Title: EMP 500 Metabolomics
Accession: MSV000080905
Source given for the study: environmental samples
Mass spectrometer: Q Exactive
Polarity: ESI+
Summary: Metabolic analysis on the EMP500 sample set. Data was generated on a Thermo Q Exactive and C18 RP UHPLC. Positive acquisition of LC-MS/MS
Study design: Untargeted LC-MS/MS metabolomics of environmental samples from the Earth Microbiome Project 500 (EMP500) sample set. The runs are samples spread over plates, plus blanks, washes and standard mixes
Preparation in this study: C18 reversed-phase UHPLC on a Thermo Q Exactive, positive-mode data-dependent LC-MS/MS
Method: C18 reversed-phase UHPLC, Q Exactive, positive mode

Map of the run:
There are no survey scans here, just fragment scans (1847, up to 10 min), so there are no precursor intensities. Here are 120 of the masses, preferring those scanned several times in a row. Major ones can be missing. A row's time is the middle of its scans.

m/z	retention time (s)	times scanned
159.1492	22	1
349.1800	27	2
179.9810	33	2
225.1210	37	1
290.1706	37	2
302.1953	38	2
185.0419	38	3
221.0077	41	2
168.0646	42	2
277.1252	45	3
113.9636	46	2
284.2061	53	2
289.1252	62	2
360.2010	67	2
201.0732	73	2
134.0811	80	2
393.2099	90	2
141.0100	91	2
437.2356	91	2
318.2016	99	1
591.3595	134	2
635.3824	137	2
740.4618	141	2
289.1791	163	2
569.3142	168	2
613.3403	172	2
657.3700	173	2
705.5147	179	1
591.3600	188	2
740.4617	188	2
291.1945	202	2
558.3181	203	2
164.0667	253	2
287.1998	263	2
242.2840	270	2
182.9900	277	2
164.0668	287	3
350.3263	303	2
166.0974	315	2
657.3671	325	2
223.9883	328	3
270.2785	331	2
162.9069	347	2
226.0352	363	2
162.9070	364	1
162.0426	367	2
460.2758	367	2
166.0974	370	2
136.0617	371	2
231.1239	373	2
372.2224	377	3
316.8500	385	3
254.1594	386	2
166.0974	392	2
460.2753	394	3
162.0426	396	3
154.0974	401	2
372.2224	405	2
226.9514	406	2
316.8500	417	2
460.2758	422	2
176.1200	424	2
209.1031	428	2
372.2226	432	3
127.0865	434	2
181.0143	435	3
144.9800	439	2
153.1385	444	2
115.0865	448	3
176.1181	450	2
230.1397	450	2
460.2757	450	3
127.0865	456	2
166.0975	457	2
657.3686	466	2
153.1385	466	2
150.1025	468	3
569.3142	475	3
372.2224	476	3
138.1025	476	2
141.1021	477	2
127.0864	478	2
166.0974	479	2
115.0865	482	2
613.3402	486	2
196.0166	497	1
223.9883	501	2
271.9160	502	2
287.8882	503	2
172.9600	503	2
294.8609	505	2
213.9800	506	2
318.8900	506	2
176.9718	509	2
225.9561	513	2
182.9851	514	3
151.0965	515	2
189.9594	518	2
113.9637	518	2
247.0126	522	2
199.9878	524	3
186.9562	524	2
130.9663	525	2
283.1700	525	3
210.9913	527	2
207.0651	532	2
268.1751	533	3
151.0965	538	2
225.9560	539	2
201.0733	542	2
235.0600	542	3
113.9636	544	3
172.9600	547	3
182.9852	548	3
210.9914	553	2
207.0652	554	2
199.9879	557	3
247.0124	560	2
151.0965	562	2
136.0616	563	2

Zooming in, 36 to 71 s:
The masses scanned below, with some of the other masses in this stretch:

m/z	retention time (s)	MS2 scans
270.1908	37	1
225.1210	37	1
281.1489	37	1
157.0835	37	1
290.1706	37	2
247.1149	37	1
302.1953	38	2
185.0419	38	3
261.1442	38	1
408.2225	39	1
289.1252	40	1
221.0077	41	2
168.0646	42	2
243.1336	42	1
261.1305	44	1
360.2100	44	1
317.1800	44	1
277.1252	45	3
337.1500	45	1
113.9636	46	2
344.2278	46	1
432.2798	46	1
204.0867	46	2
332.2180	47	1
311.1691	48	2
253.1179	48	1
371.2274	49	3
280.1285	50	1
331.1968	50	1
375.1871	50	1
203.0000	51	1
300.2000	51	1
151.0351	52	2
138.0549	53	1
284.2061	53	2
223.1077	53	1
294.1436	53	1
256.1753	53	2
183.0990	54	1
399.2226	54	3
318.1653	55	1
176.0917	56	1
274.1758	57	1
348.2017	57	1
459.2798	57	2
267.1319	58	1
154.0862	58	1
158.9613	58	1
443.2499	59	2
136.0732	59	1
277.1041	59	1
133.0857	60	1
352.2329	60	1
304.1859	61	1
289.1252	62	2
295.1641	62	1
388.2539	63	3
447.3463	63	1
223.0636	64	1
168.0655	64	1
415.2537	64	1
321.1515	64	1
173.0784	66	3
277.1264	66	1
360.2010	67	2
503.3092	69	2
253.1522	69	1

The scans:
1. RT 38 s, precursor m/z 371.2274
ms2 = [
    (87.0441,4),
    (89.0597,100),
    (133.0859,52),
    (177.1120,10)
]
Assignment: Likely Octaethylene glycol, OCCOCCOCCOCCOCCOCCOCCOCCO (C16H34O9, [M+H]+). Class: Organooxygen compounds.
Peaks:
- m/z 87.0441 C4H7O2+
- m/z 89.0597 C4H9O2+ from *CCOCCO
- m/z 177.1120 C8H17O4+ from *CCOCCOCCOCCO
Chance of each structure for C16H34O9 [M+H]+:
- 73% Octaethylene glycol, OCCOCCOCCOCCOCCOCCOCCOCCO
- 27% something else

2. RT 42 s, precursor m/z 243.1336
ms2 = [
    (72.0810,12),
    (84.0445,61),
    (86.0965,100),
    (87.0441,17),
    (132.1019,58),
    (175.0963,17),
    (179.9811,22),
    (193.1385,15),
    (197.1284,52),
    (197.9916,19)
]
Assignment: Ion formula C11H19N2O4+; adduct and structure open.
Peaks:
- m/z 72.0810 C4H10N+
- m/z 84.0445 C4H6NO+
- m/z 86.0965 C5H12N+
- m/z 87.0441 C4H7O2+
- m/z 132.1019 C6H14NO2+
- m/z 175.0963 C8H15O4+ (C3H4N2 lost)
- m/z 197.1284 C10H17N2O2+ (CH2O2 lost)

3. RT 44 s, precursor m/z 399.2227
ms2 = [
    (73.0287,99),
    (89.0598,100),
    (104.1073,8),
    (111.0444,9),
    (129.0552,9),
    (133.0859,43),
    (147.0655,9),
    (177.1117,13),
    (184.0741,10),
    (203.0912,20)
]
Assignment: Ion C17H35O10+, likely [M+H]+ of C17H34O10; structure open.
Peaks:
- m/z 73.0287 C3H5O2+
- m/z 89.0598 C4H9O2+
- m/z 111.0444 C6H7O2+
- m/z 129.0552 C6H9O3+
- m/z 147.0655 C6H11O4+
- m/z 177.1117 C8H17O4+
- m/z 203.0912 C9H15O5+
Chance of each structure for C17H34O10 [M+H]+:
- 17% O=COCCOCCOCCOCCOCCOCCOCCOCCO (in silico)
- 15% O=C(O)CCOCCOCCOCCOCCOCCOCCOCCO
- 68% something else

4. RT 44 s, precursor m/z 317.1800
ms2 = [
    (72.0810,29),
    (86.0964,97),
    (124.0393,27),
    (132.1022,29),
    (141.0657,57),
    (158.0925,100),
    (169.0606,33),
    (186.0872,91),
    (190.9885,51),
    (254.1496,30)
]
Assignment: Ion C13H25N4O5+, likely [M+H]+ of C13H24N4O5; structure open.
Peaks:
- m/z 72.0810 C4H10N+
- m/z 86.0964 C5H12N+
- m/z 124.0393 C6H6NO2+
- m/z 132.1022 C6H14NO2+
- m/z 141.0657 C6H9N2O2+
- m/z 158.0925 C6H12N3O2+
- m/z 169.0606 C7H9N2O3+
- m/z 186.0872 C7H12N3O3+
- m/z 254.1496 C12H20N3O3+ (CH5NO2 lost)
Chance of each structure for C13H24N4O5 [M+H]+:
- 11% Asn-Ala-Ile, CCC(C)C(NC(=O)C(C)NC(=O)C(N)CC(N)=O)C(=O)O
- 11% Asn-Ala-Leu, CC(C)CC(NC(=O)C(C)NC(=O)C(N)CC(N)=O)C(=O)O
- 78% something else

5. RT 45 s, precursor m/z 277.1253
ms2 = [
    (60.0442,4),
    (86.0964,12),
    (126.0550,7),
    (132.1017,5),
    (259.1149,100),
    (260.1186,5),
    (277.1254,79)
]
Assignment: Losses from the precursor: H2O to 259.1149. Fragments with one fitting formula: 126.0550 C6H8NO2+, 86.0964 C5H12N+. Formula: undetermined. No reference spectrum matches.

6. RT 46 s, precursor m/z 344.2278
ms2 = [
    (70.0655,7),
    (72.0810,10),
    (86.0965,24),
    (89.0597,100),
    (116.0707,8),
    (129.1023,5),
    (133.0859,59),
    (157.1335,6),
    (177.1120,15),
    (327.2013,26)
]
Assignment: Ion formula C14H34NO8+; adduct and structure open. Class: Organooxygen compounds.
Peaks:
- m/z 89.0597 C4H9O2+
- m/z 177.1120 C8H17O4+
- m/z 327.2013 C14H31O8+ (NH3 lost)

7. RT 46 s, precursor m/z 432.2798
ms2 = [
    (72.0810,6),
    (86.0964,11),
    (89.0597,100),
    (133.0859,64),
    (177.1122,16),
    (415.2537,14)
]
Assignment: Likely Nonaethylene glycol, OCCOCCOCCOCCOCCOCCOCCOCCOCCO (C18H38O10, [M+NH4]+).
Peaks:
- m/z 89.0597 C4H9O2+ from *CCOCCO
- m/z 177.1122 C8H17O4+ from *CCOCCOCCOCCO
- m/z 415.2537 C18H39O10+ (NH3 lost)
Chance of each structure for C18H38O10 [M+NH4]+:
- 87% Nonaethylene glycol, OCCOCCOCCOCCOCCOCCOCCOCCOCCO
- 13% something else

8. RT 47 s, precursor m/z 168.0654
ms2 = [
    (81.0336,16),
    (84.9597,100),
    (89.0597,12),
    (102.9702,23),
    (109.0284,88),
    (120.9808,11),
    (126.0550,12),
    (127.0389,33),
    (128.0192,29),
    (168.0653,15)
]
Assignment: Ion formula C8H10NO3+; adduct and structure open.

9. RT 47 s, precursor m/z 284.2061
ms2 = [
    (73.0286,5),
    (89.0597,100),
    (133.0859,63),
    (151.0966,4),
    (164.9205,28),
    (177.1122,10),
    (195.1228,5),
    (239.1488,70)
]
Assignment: Ion C12H30NO6+, likely [M+NH4]+ of C12H26O6; structure open. Class: Organooxygen compounds.
Peaks:
- m/z 73.0286 C3H5O2+
- m/z 89.0597 C4H9O2+
- m/z 151.0966 C6H15O4+
- m/z 195.1228 C8H19O5+ (C4H11NO lost)
- m/z 239.1488 C10H23O6+ (C2H7N lost)
Chance of each structure for C12H26O6 [M+NH4]+:
- 54% 3,6,9,12,15-Pentaoxaheptadecan-1-ol, CCOCCOCCOCCOCCOCCO
- 46% something else

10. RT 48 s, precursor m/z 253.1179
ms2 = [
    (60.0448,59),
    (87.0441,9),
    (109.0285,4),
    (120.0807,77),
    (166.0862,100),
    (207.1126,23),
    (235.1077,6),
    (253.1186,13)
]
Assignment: Level 3: C12H16N2O4 | [M+H]+ | Ser-phe or isomer | OCC(N)C(=O)NC(Cc1ccccc1)C(=O)O.
Peaks:
- m/z 60.0448 C2H6NO+
- m/z 120.0807 C8H10N+
- m/z 166.0862 C9H12NO2+ (C3H5NO2 lost)
- m/z 207.1126 C11H15N2O2+ (CH2O2 lost)
- m/z 235.1077 C12H15N2O3+ (H2O lost)
- m/z 253.1186 C12H17N2O4+ (precursor)

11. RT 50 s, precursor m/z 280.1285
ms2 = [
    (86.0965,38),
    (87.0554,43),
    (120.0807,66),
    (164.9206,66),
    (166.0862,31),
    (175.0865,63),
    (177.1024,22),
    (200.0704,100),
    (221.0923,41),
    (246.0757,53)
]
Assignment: C13H17N3O4, seen as [M+H]+. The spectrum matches asparaginyl-phenylalanine, NC(=O)CC(N)C(=O)NC(Cc1ccccc1)C(=O)O (MSI level 2).
Peaks:
- m/z 86.0965 C5H12N+
- m/z 87.0554 C3H7N2O+
- m/z 120.0807 C8H10N+ phenylalanine immonium
- m/z 166.0862 C9H12NO2+ from *NC(Cc1ccccc1)C(=O)O
- m/z 175.0865 C10H11N2O+
- m/z 177.1024 C10H13N2O+
- m/z 200.0704 C12H10NO2+
- m/z 221.0923 C11H13N2O3+ from *C(N)C(=O)NC(Cc1ccccc1)C(=O)O

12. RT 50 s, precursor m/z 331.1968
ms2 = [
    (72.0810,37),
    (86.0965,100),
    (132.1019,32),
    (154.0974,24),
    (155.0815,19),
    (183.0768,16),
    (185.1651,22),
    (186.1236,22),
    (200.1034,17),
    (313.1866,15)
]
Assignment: Ion C14H27N4O5+, likely [M+H]+ of C14H26N4O5; structure open.
Peaks:
- m/z 72.0810 C4H10N+
- m/z 86.0965 C5H12N+
- m/z 132.1019 C6H14NO2+
- m/z 154.0974 C7H12N3O+
- m/z 155.0815 C7H11N2O2+
- m/z 183.0768 C8H11N2O3+
- m/z 185.1651 C10H21N2O+
- m/z 186.1236 C8H16N3O2+
- m/z 200.1034 C8H14N3O3+
- m/z 313.1866 C14H25N4O4+ (H2O lost)

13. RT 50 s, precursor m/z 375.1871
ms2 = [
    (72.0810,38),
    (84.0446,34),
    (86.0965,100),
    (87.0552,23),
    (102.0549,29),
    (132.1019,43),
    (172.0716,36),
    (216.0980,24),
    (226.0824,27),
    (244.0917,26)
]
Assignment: Ion C15H27N4O7+, likely [M+H]+ of C15H26N4O7; structure open.
Peaks:
- m/z 72.0810 C4H10N+
- m/z 84.0446 C4H6NO+
- m/z 86.0965 C5H12N+
- m/z 87.0552 C3H7N2O+
- m/z 102.0549 C4H8NO2+
- m/z 132.1019 C6H14NO2+
- m/z 172.0716 C6H10N3O3+
- m/z 216.0980 C8H14N3O4+
- m/z 226.0824 C9H12N3O4+
- m/z 244.0917 C9H14N3O5+

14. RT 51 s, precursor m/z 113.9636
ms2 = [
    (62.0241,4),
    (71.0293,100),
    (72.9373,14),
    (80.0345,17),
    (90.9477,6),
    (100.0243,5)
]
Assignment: Reads as iron adduct ion (FeC2H4NO+). A better scan would help confirm this.

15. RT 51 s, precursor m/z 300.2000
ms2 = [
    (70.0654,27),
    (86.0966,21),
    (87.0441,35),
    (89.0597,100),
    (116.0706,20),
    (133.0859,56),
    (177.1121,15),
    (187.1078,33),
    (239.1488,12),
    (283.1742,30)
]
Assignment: Ion formula C12H30NO7+; adduct and structure open.
Peaks:
- m/z 87.0441 C4H7O2+
- m/z 89.0597 C4H9O2+
- m/z 239.1488 C10H23O6+ (C2H7NO lost)
- m/z 283.1742 C12H27O7+ (NH3 lost)

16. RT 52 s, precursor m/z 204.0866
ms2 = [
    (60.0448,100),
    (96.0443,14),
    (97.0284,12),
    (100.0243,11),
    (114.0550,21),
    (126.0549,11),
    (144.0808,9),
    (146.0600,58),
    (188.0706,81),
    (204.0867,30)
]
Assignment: Ion formula C8H14NO5+; adduct and structure open.
Peaks:
- m/z 60.0448 C2H6NO+
- m/z 96.0443 C5H6NO+
- m/z 97.0284 C5H5O2+
- m/z 114.0550 C5H8NO2+ (C3H6O3 lost)
- m/z 126.0549 C6H8NO2+ (C2H6O3 lost)
- m/z 204.0867 C8H14NO5+ (precursor)

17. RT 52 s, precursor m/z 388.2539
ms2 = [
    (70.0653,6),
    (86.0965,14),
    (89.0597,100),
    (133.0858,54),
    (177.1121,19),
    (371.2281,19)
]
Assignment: Likely Octaethylene glycol, OCCOCCOCCOCCOCCOCCOCCOCCO (C16H34O9, [M+NH4]+). Class: Organooxygen compounds.
Peaks:
- m/z 89.0597 C4H9O2+ from *CCOCCO
- m/z 177.1121 C8H17O4+ from *CCOCCOCCOCCO
- m/z 371.2281 C16H35O9+ (NH3 lost)
Chance of each structure for C16H34O9 [M+NH4]+:
- 90% Octaethylene glycol, OCCOCCOCCOCCOCCOCCOCCOCCO
- 10% something else

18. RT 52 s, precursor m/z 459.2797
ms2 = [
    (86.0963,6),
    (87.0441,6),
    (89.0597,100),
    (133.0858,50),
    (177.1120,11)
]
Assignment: [M+H]+ of C20H42O11; best candidate, uncertain: decaethylene glycol, OCCOCCOCCOCCOCCOCCOCCOCCOCCOCCO. Class: Organooxygen compounds.
Peaks:
- m/z 87.0441 C4H7O2+
- m/z 89.0597 C4H9O2+
- m/z 177.1120 C8H17O4+
Chance of each structure for C20H42O11 [M+H]+:
- 67% decaethylene glycol, OCCOCCOCCOCCOCCOCCOCCOCCOCCOCCO
- 33% something else

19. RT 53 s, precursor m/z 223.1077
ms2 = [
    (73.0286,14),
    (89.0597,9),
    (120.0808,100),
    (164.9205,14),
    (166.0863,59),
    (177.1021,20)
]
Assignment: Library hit: Glycyl-L-phenylalanine; C11H14N2O3; [M+H]+; NCC(=O)NC(Cc1ccccc1)C(=O)O.
Peaks:
- m/z 120.0808 C8H10N+ phenylalanine immonium
- m/z 166.0863 C9H12NO2+ from *NC(Cc1ccccc1)C(=O)O
- m/z 177.1021 C10H13N2O+ (CH2O2 lost)

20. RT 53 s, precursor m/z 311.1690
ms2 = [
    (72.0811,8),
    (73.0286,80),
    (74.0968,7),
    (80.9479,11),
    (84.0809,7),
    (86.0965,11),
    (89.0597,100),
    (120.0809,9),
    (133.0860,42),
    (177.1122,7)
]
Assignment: Fragments with one fitting formula: 89.0597 C4H9O2+, 86.0965 C5H12N+, 84.0809 C5H10N+, 74.0968 C4H12N+, 73.0286 C3H5O2+, 72.0811 C4H10N+. Formula: undetermined. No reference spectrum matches.

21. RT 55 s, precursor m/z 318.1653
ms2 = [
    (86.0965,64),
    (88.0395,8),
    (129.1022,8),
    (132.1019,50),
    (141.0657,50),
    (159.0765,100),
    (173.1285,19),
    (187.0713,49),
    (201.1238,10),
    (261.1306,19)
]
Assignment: Ion C13H24N3O6+, likely [M+H]+ of C13H23N3O6; structure open.
Peaks:
- m/z 86.0965 C5H12N+
- m/z 88.0395 C3H6NO2+
- m/z 129.1022 C6H13N2O+
- m/z 132.1019 C6H14NO2+
- m/z 141.0657 C6H9N2O2+
- m/z 159.0765 C6H11N2O3+
- m/z 173.1285 C8H17N2O2+
- m/z 187.0713 C7H11N2O4+
- m/z 201.1238 C9H17N2O3+

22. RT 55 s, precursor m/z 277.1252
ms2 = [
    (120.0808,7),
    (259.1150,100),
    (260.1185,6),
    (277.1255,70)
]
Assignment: Best ion formula, uncertain: C10H22NaO7+. Another ion of the same compound would help confirm this.
Peaks:
- m/z 259.1150 C10H20NaO6+ (H2O lost)
- m/z 277.1255 C10H22NaO7+ (precursor)

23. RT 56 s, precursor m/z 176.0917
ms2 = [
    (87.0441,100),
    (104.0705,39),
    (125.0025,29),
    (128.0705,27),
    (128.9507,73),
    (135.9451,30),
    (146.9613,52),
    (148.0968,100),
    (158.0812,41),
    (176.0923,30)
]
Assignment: Best ion formula, uncertain: C7H14NO4+.
Peaks:
- m/z 87.0441 C4H7O2+ (C3H7NO2 lost)
- m/z 104.0705 C4H10NO2+ (C3H4O2 lost)
- m/z 128.0705 C6H10NO2+ (CH4O2 lost)
- m/z 148.0968 C6H14NO3+ (CO lost)
- m/z 158.0812 C7H12NO3+ (H2O lost)
- m/z 176.0923 C7H14NO4+ (precursor)

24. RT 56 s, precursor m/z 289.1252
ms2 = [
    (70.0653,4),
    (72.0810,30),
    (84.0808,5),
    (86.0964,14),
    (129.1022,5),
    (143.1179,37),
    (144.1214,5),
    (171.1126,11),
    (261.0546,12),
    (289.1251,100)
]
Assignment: Fragments with one fitting formula: 143.1179 C7H15N2O+, 129.1022 C6H13N2O+, 86.0964 C5H12N+, 84.0808 C5H10N+, 72.0810 C4H10N+, 70.0653 C4H8N+. Ranked ion formulas (unconfirmed): C9H17N6O5+, score 0.12. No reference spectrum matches.

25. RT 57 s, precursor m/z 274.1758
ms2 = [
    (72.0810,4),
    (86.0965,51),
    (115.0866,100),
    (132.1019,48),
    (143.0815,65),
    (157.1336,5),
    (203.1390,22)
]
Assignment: Ion C12H24N3O4+, likely [M+H]+ of C12H23N3O4; structure open.
Peaks:
- m/z 72.0810 C4H10N+
- m/z 86.0965 C5H12N+
- m/z 115.0866 C5H11N2O+
- m/z 132.1019 C6H14NO2+
- m/z 143.0815 C6H11N2O2+
- m/z 157.1336 C8H17N2O+
- m/z 203.1390 C9H19N2O3+ (C3H5NO lost)
Chance of each structure for C12H23N3O4 [M+H]+:
- 19% Ala-Ala-Leu, CC(C)CC(NC(=O)C(C)NC(=O)C(C)N)C(=O)O
- 14% Ala-Ala-Ile, CCC(C)C(NC(=O)C(C)NC(=O)C(C)N)C(=O)O
- 67% something else

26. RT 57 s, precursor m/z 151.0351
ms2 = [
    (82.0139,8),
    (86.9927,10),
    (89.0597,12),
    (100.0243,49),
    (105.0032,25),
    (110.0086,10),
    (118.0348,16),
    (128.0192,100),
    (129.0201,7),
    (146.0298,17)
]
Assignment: Reads as magnesium adduct ion (MgC5H7N2O2+).

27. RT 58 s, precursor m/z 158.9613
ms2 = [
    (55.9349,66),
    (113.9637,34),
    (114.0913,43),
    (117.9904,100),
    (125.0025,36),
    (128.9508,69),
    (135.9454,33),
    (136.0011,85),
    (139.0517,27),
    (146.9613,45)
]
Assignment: Likely inorganic or metal-containing ion.

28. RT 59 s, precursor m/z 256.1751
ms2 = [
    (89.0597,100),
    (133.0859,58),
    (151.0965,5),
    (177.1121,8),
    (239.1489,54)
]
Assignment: Best structure, with high confidence: pentaethylene glycol, OCCOCCOCCOCCOCCO (C10H22O6, [M+NH4]+).
Peaks:
- m/z 89.0597 C4H9O2+ from *CCOCCO
- m/z 151.0965 C6H15O4+ from *OCCOCCOCCO
- m/z 177.1121 C8H17O4+ from *CCOCCOCCOCCO
- m/z 239.1489 C10H23O6+ (NH3 lost)
Chance of each structure for C10H22O6 [M+NH4]+:
- 91% pentaethylene glycol, OCCOCCOCCOCCOCCO
- 9% something else

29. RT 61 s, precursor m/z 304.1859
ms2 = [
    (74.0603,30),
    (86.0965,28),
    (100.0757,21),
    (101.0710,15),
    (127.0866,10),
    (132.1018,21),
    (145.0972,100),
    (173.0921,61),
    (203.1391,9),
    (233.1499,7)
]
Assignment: Ion C13H26N3O5+, likely [M+H]+ of C13H25N3O5; structure open. Class: Polypeptides.
Peaks:
- m/z 74.0603 C3H8NO+
- m/z 86.0965 C5H12N+
- m/z 100.0757 C5H10NO+
- m/z 101.0710 C4H9N2O+
- m/z 127.0866 C6H11N2O+
- m/z 132.1018 C6H14NO2+
- m/z 145.0972 C6H13N2O2+
- m/z 173.0921 C7H13N2O3+
- m/z 203.1391 C9H19N2O3+
- m/z 233.1499 C10H21N2O4+ (C3H5NO lost)
Chance of each structure for C13H25N3O5 [M+H]+:
- 11% Ala-Thr-Leu, CC(C)CC(NC(=O)C(NC(=O)C(C)N)C(C)O)C(=O)O
- 6% Thr-Ala-Leu, CC(C)CC(NC(=O)C(C)NC(=O)C(N)C(C)O)C(=O)O
- 4% Ala-Thr-Ile, CCC(C)C(NC(=O)C(NC(=O)C(C)N)C(C)O)C(=O)O
- 79% something else

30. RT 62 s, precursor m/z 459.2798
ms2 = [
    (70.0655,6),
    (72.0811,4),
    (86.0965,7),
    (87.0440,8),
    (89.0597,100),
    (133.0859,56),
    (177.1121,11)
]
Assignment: [M+H]+ of C20H42O11; best candidate, uncertain: decaethylene glycol, OCCOCCOCCOCCOCCOCCOCCOCCOCCOCCO. Class: Organooxygen compounds.
Peaks:
- m/z 87.0440 C4H7O2+
- m/z 89.0597 C4H9O2+
- m/z 177.1121 C8H17O4+
Chance of each structure for C20H42O11 [M+H]+:
- 66% decaethylene glycol, OCCOCCOCCOCCOCCOCCOCCOCCOCCOCCO
- 34% something else

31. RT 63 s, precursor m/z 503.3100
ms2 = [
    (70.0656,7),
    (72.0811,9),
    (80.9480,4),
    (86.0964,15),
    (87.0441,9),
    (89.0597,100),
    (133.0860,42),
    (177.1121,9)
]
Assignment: Fragments with one fitting formula: 89.0597 C4H9O2+, 87.0441 C4H7O2+, 86.0964 C5H12N+, 72.0811 C4H10N+, 70.0656 C4H8N+. Ranked ion formulas (unconfirmed): C28H43N2O6+, score 0.12. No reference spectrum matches.

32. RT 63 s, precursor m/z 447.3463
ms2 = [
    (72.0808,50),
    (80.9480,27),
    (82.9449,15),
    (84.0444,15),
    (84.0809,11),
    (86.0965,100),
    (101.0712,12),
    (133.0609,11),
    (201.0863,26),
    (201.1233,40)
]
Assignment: Fragments with one fitting formula: 101.0712 C4H9N2O+, 86.0965 C5H12N+, 84.0809 C5H10N+, 84.0444 C4H6NO+, 72.0808 C4H10N+. Formula: undetermined. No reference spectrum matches.

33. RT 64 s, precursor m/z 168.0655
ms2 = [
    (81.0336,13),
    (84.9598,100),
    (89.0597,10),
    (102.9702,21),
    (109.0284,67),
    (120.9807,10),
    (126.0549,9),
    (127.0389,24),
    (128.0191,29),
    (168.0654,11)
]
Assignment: Ion formula C8H10NO3+; adduct and structure open. Some main peaks are unassigned, so the spectrum may be mixed.

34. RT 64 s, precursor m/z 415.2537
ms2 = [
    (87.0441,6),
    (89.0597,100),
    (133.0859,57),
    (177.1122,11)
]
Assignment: Tentative: Nonaethylene glycol (C18H38O10, [M+H]+), OCCOCCOCCOCCOCCOCCOCCOCCOCCO, or a close isomer.
Peaks:
- m/z 87.0441 C4H7O2+
- m/z 89.0597 C4H9O2+
- m/z 177.1122 C8H17O4+

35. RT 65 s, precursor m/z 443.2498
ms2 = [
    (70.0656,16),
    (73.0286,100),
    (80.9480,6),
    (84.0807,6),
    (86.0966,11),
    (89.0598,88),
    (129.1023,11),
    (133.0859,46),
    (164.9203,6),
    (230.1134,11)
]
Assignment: Fragments with one fitting formula: 129.1023 C6H13N2O+, 89.0598 C4H9O2+, 86.0966 C5H12N+, 84.0807 C5H10N+, 73.0286 C3H5O2+, 70.0656 C4H8N+. Ranked ion formulas (unconfirmed): C20H35N4O7+, score 0.22. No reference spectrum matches.

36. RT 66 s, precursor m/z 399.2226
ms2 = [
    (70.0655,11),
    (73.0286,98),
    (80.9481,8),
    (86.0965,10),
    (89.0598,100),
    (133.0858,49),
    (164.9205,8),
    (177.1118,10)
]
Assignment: Fragments with one fitting formula: 89.0598 C4H9O2+, 86.0965 C5H12N+, 73.0286 C3H5O2+, 70.0655 C4H8N+. Formula: undetermined. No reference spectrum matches.

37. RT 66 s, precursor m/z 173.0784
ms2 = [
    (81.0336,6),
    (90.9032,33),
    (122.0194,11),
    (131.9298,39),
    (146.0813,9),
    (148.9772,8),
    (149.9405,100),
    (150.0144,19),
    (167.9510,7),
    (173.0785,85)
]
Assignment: Best ion formula, uncertain: C6H14NaO4+. Some main peaks are unassigned, so the spectrum may be mixed.

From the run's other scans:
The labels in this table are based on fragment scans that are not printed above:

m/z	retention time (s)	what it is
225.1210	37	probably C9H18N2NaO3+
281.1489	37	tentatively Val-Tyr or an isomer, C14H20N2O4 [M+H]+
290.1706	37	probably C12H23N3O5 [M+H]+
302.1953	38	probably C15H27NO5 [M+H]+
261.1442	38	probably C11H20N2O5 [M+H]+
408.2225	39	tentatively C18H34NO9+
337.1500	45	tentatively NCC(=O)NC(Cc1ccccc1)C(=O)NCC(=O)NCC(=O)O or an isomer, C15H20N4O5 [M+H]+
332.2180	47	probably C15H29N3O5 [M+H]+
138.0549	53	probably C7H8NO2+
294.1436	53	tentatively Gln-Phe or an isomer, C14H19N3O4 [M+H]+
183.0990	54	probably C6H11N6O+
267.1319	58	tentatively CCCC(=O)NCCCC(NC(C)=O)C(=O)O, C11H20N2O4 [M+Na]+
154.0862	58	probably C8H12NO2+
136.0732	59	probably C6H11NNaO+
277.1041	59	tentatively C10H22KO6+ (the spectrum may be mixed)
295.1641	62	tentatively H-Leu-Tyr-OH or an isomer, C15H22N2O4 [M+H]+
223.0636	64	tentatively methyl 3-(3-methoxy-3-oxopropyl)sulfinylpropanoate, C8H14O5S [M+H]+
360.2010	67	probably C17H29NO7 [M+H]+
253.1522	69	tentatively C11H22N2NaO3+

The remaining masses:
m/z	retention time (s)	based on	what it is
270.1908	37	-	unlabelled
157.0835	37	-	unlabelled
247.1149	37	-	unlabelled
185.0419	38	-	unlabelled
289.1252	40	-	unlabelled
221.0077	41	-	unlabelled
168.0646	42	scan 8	probably C8H10NO3+
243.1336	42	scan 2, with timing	probably [M+H-H2O]+ of the molecule that gives 261.1442 (C11H20N2O5)
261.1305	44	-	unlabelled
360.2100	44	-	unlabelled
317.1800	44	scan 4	probably C13H24N4O5 [M+H]+
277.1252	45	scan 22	tentatively C10H22NaO7+
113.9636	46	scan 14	probably an iron adduct ion
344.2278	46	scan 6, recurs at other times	C14H34NO8+ (perhaps background, or a peak's tail)
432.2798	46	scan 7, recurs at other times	likely Nonaethylene glycol, C18H38O10 [M+NH4]+, usually a lab contaminant (perhaps background, or a peak's tail)
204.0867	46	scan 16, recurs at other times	C8H14NO5+ (perhaps background, or a peak's tail)
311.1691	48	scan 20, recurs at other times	unlabelled (perhaps background, or a peak's tail)
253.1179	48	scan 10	tentatively Ser-phe or an isomer, C12H16N2O4 [M+H]+
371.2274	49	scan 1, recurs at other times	likely Octaethylene glycol, C16H34O9 [M+H]+, usually a lab contaminant (perhaps background, or a peak's tail)
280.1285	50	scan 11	putatively asparaginyl-phenylalanine, C13H17N3O4 [M+H]+
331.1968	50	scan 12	probably C14H26N4O5 [M+H]+
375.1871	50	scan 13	probably C15H26N4O7 [M+H]+
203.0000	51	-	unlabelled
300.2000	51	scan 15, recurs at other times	C12H30NO7+ (perhaps background, or a peak's tail)
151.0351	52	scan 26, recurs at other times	probably a magnesium adduct ion (perhaps background, or a peak's tail)
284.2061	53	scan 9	probably C12H26O6 [M+NH4]+
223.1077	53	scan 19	putatively Glycyl-L-phenylalanine, C11H14N2O3 [M+H]+
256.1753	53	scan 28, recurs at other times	pentaethylene glycol, C10H22O6 [M+NH4]+, usually a lab contaminant (perhaps background, or a peak's tail)
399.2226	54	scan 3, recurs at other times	probably C17H34O10 [M+H]+ (perhaps background, or a peak's tail)
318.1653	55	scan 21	probably C13H23N3O6 [M+H]+
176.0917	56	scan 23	tentatively C7H14NO4+
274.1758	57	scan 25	probably C12H23N3O4 [M+H]+
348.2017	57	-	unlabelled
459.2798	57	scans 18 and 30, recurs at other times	tentatively decaethylene glycol, C20H42O11 [M+H]+, usually a lab contaminant (perhaps background, or a peak's tail)
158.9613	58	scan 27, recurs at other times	probably an inorganic or metal-containing ion (perhaps background, or a peak's tail)
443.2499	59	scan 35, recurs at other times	unlabelled (perhaps background, or a peak's tail)
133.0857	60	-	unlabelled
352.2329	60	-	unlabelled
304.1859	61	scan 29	probably C13H25N3O5 [M+H]+
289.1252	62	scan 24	unlabelled
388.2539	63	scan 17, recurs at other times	likely Octaethylene glycol, C16H34O9 [M+NH4]+, usually a lab contaminant (perhaps background, or a peak's tail)
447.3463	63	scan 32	unlabelled
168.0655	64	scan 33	probably C8H10NO3+ (the spectrum may be mixed)
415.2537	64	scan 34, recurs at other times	tentatively Nonaethylene glycol or an isomer, C18H38O10 [M+H]+, usually a lab contaminant (perhaps background, or a peak's tail)
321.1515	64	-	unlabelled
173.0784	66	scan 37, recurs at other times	tentatively C6H14NaO4+ (the spectrum may be mixed) (perhaps background, or a peak's tail)
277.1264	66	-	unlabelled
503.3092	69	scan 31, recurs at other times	unlabelled (perhaps background, or a peak's tail)

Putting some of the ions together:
- At 38 s, 2 masses probably come from one molecule, C11H20N2O5: 261.1442 [M+H]+ and 243.1336 [M+H-H2O]+.